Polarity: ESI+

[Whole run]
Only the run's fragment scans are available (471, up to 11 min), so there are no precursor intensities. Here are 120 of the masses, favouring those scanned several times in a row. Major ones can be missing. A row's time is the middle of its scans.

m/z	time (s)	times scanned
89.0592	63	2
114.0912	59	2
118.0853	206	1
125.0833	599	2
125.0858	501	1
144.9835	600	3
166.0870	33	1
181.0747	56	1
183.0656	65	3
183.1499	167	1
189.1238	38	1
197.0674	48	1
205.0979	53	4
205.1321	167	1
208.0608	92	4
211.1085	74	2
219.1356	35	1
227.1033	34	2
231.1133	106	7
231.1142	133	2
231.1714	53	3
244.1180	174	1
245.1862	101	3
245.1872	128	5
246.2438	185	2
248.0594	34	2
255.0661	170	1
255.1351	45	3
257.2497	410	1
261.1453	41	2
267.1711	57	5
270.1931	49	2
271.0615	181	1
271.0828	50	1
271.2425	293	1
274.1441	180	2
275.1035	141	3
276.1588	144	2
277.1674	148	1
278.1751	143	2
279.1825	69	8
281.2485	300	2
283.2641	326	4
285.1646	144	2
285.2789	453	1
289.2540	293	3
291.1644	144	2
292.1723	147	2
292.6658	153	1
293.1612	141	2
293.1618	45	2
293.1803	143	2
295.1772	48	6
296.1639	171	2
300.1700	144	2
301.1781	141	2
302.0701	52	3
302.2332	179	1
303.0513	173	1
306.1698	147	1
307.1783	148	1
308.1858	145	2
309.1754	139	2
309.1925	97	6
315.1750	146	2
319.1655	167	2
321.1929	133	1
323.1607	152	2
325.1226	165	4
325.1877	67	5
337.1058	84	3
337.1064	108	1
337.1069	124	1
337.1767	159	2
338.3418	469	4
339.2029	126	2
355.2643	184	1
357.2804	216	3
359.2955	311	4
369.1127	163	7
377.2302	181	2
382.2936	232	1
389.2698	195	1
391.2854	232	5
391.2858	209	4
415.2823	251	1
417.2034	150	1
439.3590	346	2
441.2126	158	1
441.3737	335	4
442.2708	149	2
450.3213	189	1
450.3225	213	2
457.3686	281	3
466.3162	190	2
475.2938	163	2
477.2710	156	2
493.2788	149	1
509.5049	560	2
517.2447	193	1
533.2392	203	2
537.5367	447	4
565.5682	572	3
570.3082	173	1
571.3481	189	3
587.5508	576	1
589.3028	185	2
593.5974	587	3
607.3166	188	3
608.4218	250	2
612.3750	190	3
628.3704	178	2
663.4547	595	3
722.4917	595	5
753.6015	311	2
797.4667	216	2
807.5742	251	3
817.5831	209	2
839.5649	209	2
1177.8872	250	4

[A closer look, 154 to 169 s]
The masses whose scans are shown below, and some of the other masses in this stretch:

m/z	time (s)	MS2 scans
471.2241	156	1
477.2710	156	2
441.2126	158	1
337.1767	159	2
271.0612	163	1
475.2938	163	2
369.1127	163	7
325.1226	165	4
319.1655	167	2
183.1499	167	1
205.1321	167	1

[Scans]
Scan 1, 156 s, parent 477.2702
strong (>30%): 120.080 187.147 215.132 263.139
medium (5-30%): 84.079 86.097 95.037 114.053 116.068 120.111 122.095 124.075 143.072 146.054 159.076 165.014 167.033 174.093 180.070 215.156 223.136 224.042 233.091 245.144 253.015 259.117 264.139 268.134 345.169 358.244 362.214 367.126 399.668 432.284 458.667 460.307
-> Likely formula C24H36N4O6 ([M+H]+, ion C24H37N4O6+). (p = 0.93). Class: Polypeptides. A better scan would help confirm this.
Structure candidates for C24H36N4O6 [M+H]+, most likely first:
  CCC(C)C(NC(=O)C(N)C(C)O)C(=O)NC(Cc1ccccc1)C(=O)N1CCCC1C(=O)O (in silico) (10%)
  CC(C)CC(NC(=O)C(N)C(C)O)C(=O)NC(Cc1ccccc1)C(=O)N1CCCC1C(=O)O (in silico) (6%)
  other (84%)
Annotated peaks:
  86.097 = C5H12N+
  95.037 = C5H5NO+•
  120.080 = C8H10N+
  122.095 = C8H12N+
  124.075 = C7H10NO+
  143.072 = C10H9N+•
  159.076 = C6H11N2O3+
  165.014 = C3H5N2O6+
  167.033 = C8H7O4+
  187.147 = C14H19+
  224.042 = C9H8N2O5+•
  233.091 = C12H13N2O3+
  259.117 = C12H19O6+
  263.139 = C14H19N2O3+
  268.134 = C17H18NO2+

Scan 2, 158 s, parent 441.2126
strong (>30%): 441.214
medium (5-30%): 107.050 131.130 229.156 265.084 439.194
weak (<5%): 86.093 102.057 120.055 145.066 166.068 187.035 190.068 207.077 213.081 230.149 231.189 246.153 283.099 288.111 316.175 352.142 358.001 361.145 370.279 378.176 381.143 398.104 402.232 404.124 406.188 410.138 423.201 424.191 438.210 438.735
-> Mass differences fit H2O to 423.201. By mass alone: 120.055 C6H6N3+, 107.050 C7H7O+.

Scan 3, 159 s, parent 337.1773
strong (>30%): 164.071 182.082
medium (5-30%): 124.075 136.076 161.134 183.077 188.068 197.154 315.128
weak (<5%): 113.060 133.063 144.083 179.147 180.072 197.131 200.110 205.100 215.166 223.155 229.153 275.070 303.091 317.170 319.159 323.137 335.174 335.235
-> Likely formula C17H24N2O5 ([M+H]+, ion C17H25N2O5+). A better scan would help confirm this. (p = 0.75).
Annotated peaks:
  124.075 = C7H10NO+
  136.076 = C8H10NO+
  164.071 = C9H10NO2+
  182.082 = C9H12NO3+
  183.077 = C8H11N2O3+
  197.131 = C15H17+
  197.154 = C12H21O2+
  229.153 = C11H21N2O3+

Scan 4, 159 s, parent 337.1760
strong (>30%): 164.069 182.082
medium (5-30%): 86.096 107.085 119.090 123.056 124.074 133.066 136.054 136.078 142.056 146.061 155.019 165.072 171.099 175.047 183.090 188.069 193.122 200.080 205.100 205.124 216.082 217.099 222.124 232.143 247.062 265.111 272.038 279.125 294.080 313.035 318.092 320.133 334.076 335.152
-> Likely formula C17H24N2O5 ([M+H]+, ion C17H25N2O5+). (p = 0.80).
Annotated peaks:
  86.096 = C5H12N+
  107.085 = C8H11+
  123.056 = C6H7N2O+
  133.066 = C9H9O+
  146.061 = C9H8NO+
  182.082 = C9H12NO3+
  188.069 = C11H10NO2+
  193.122 = C12H17O2+
  205.100 = C16H13+

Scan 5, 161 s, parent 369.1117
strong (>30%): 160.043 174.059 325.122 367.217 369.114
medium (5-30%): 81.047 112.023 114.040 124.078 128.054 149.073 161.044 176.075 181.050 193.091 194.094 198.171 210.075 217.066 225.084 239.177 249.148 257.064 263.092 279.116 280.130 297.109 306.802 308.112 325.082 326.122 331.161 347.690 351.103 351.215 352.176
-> Best ion formula, uncertain: C16H21N2O6S+. (p = 0.58).
Structure candidates for C16H20N2O6S [M+H]+, most likely first:
  Penicilloic V Acid, CC1(C)SC(C(NC(=O)COc2ccccc2)C(=O)O)NC1C(=O)O (44%)
  other (56%)
Annotated peaks:
  112.023 = CH6NO5+
  160.043 = C6H10NO2S+
  174.059 = C7H12NO2S+
  176.075 = C7H14NO2S+
  181.050 = C9H9O4+
  193.091 = C11H15NS+•
  210.075 = C10H12NO4+
  249.148 = C15H21O3+
  257.064 = C15H13O2S+
  263.092 = C14H15O5+
  279.116 = C14H19N2O2S+ loss of C2H2O4
  297.109 = C13H17N2O6+ loss of C3H4S
  308.112 = C15H18NO6+ loss of CH3NS
  325.122 = C15H21N2O4S+ loss of CO2
  369.114 = C16H21N2O6S+ (precursor)

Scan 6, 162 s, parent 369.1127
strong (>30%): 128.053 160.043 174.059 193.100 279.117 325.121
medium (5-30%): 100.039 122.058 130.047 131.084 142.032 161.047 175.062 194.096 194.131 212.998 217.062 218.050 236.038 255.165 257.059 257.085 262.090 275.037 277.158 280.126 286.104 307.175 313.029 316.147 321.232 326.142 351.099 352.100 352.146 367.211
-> Likely Penicilloic V Acid, CC1(C)SC(C(NC(=O)COc2ccccc2)C(=O)O)NC1C(=O)O (C16H20N2O6S, [M+H]+). (p = 0.72).
Structure candidates for C16H20N2O6S [M+H]+, most likely first:
  Penicilloic V Acid, CC1(C)SC(C(NC(=O)COc2ccccc2)C(=O)O)NC1C(=O)O (72%)
  other (28%)
Annotated peaks:
  100.039 = C4H6NO2+
  128.053 = C6H10NS+
  142.032 = C6H8NOS+
  160.043 = C6H10NO2S+ (*C1NC(C(=O)O)C(C)(C)S1)
  174.059 = C7H12NO2S+
  194.096 = C14H12N+
  218.050 = C11H10N2OS+•
  236.038 = C11H10NO3S+
  257.059 = C10H13N2O4S+
  257.085 = C12H17O4S+
  262.090 = C14H16NO2S+
  275.037 = C14H11O4S+
  279.117 = C14H19N2O2S+ loss of C2H2O4
  325.121 = C15H21N2O4S+ loss of CO2
  351.099 = C16H19N2O5S+ loss of H2O

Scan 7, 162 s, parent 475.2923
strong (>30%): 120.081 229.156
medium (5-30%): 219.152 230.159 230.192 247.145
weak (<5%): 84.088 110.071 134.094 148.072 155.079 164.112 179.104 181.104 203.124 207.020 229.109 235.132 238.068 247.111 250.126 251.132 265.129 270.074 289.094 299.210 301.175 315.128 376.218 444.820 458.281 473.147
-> Likely formula C25H38N4O5 ([M+H]+, ion C25H39N4O5+). (p = 0.93).
Structure candidates for C25H38N4O5 [M+H]+, most likely first:
  CCC(C)C(NC(=O)C1CCCN1C(=O)C(Cc1ccccc1)NC(=O)C(N)C(C)C)C(=O)O (in silico) (12%)
  CC(C)CC(NC(=O)C1CCCN1C(=O)C(Cc1ccccc1)NC(=O)C(N)C(C)C)C(=O)O (in silico) (5%)
  other (83%)
Annotated peaks:
  120.081 = C8H10N+
  229.109 = C12H13N4O+
  229.156 = C14H19N3+•
  247.145 = C14H19N2O2+

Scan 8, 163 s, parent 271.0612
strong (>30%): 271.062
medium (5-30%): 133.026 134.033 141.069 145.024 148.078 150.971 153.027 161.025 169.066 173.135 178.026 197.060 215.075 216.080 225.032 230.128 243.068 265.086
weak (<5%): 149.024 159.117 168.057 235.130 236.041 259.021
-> Mass differences fit C2H2O3 to 197.060.

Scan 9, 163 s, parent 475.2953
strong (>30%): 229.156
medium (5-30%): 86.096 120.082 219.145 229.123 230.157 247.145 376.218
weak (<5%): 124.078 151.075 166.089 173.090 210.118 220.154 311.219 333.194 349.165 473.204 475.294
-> Likely formula C25H38N4O5 ([M+H]+, ion C25H39N4O5+). A better scan would help confirm this. (p = 0.91).
Structure candidates for C25H38N4O5 [M+H]+, most likely first:
  CCC(C)C(NC(=O)C1CCCN1C(=O)C(Cc1ccccc1)NC(=O)C(N)C(C)C)C(=O)O (in silico) (11%)
  CC(C)CC(NC(=O)C1CCCN1C(=O)C(Cc1ccccc1)NC(=O)C(N)C(C)C)C(=O)O (in silico) (4%)
  other (85%)
Annotated peaks:
  86.096 = C5H12N+
  219.145 = C8H19N4O3+
  229.123 = C15H17O2+
  229.156 = C11H21N2O3+
  247.145 = C14H19N2O2+
  475.294 = C25H39N4O5+ (precursor)

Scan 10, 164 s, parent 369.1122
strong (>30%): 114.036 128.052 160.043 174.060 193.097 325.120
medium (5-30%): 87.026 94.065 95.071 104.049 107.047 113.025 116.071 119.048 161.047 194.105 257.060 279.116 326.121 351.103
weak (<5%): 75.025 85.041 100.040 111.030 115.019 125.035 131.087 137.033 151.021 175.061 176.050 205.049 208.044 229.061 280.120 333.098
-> Tentatively Penicilloic V Acid, CC1(C)SC(C(NC(=O)COc2ccccc2)C(=O)O)NC1C(=O)O (C16H20N2O6S, [M+H]+). (p = 0.67). Class: Carboxylic acids and derivatives.
Structure candidates for C16H20N2O6S [M+H]+, most likely first:
  Penicilloic V Acid, CC1(C)SC(C(NC(=O)COc2ccccc2)C(=O)O)NC1C(=O)O (67%)
  other (33%)
Annotated peaks:
  85.041 = C3H5N2O+
  87.026 = C4H7S+
  94.065 = C6H8N+
  104.049 = C7H6N+
  114.036 = C5H8NS+
  116.071 = C5H10NO2+
  119.048 = C8H7O+
  125.035 = C5H5N2O2+
  128.052 = C6H10NS+
  151.021 = C8H7OS+
  160.043 = C6H10NO2S+
  193.097 = C10H13N2O2+
  257.060 = C10H13N2O4S+
  279.116 = C14H19N2O2S+ loss of C2H2O4
  325.120 = C15H21N2O4S+ loss of CO2

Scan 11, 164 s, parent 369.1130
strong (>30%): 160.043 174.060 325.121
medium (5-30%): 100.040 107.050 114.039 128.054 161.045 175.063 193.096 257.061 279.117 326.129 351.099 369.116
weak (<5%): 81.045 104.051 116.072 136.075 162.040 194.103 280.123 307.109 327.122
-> Tentatively Penicilloic V Acid, CC1(C)SC(C(NC(=O)COc2ccccc2)C(=O)O)NC1C(=O)O (C16H20N2O6S, [M+H]+). (p = 0.67). Class: Carboxylic acids and derivatives.
Structure candidates for C16H20N2O6S [M+H]+, most likely first:
  Penicilloic V Acid, CC1(C)SC(C(NC(=O)COc2ccccc2)C(=O)O)NC1C(=O)O (67%)
  other (33%)
Annotated peaks:
  100.040 = C4H6NO2+
  107.050 = C7H7O+
  160.043 = C6H10NO2S+
  162.040 = C5H8NO5+
  193.096 = C10H13N2O2+
  257.061 = C15H13O2S+
  279.117 = C14H19N2O2S+ loss of C2H2O4
  325.121 = C15H21N2O4S+ loss of CO2
  351.099 = C16H19N2O5S+ loss of H2O

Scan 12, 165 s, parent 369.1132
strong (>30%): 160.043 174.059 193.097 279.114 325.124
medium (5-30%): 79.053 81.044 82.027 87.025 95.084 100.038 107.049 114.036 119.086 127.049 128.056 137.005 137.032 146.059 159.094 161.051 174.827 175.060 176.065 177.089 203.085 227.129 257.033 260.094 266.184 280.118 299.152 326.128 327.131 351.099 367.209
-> Tentatively Penicilloic V Acid, CC1(C)SC(C(NC(=O)COc2ccccc2)C(=O)O)NC1C(=O)O (C16H20N2O6S, [M+H]+). (p = 0.65). Class: Carboxylic acids and derivatives.
Structure candidates for C16H20N2O6S [M+H]+, most likely first:
  Penicilloic V Acid, CC1(C)SC(C(NC(=O)COc2ccccc2)C(=O)O)NC1C(=O)O (65%)
  other (35%)
Annotated peaks:
  79.053 = C6H7+
  81.044 = C4H5N2+
  100.038 = C4H6NO2+
  107.049 = C7H7O+
  119.086 = C9H11+
  127.049 = C5H7N2O2+
  137.005 = C7H5OS+
  146.059 = C9H8NO+
  159.094 = C7H15N2S+
  160.043 = C6H10NO2S+
  174.059 = C7H12NO2S+
  193.097 = C10H13N2O2+
  203.085 = C8H15N2O2S+
  227.129 = C12H19O4+
  260.094 = C11H18NO4S+
  351.099 = C16H19N2O5S+ loss of H2O

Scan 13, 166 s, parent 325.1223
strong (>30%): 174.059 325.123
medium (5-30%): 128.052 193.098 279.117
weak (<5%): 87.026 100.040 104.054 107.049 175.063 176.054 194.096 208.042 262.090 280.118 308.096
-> The ion is C15H21N2O4S+. (p = 1.00). Class: Carboxylic acids and derivatives.
Annotated peaks:
  100.040 = C4H6NO2+
  128.052 = C6H10NS+
  174.059 = C7H12NO2S+
  193.098 = C10H13N2O2+
  194.096 = C14H12N+
  208.042 = C10H10NO2S+
  262.090 = C14H16NO2S+ loss of CH5NO2
  279.117 = C14H19N2O2S+ loss of CH2O2
  308.096 = C15H18NO4S+ loss of NH3
  325.123 = C15H21N2O4S+ (precursor)

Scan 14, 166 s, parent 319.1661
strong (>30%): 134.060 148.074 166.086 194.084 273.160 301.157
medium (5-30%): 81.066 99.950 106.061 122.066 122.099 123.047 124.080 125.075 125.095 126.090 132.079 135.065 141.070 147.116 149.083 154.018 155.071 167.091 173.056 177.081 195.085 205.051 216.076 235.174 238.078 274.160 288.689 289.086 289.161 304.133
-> Best ion formula, uncertain: C17H23N2O4+. A better scan would help confirm this.

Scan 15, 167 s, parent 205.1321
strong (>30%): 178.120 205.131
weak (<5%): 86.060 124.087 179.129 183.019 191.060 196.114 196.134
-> The ion is C10H18N2NaO+. (p = 0.94).
Annotated peaks:
  86.060 = C4H8NO+
  178.120 = C9H17NNaO+ loss of HCN
  205.131 = C10H18N2NaO+ (precursor)

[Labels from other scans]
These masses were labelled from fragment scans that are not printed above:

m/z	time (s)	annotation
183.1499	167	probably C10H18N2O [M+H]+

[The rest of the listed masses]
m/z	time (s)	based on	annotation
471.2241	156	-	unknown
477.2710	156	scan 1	probably C24H36N4O6 [M+H]+
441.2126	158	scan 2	unknown
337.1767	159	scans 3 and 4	probably C17H24N2O5 [M+H]+
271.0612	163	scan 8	unknown
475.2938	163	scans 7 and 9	probably C25H38N4O5 [M+H]+
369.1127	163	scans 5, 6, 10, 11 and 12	likely Penicilloic V Acid, C16H20N2O6S [M+H]+
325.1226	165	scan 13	C15H21N2O4S+
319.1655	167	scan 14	tentatively C17H23N2O4+
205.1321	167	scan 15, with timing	probably [M+Na]+ of the molecule that gives 183.1499 (C10H18N2O)

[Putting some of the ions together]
- At 167 s, 2 masses probably come from one molecule, C10H18N2O: 183.1499 [M+H]+ and 205.1321 [M+Na]+.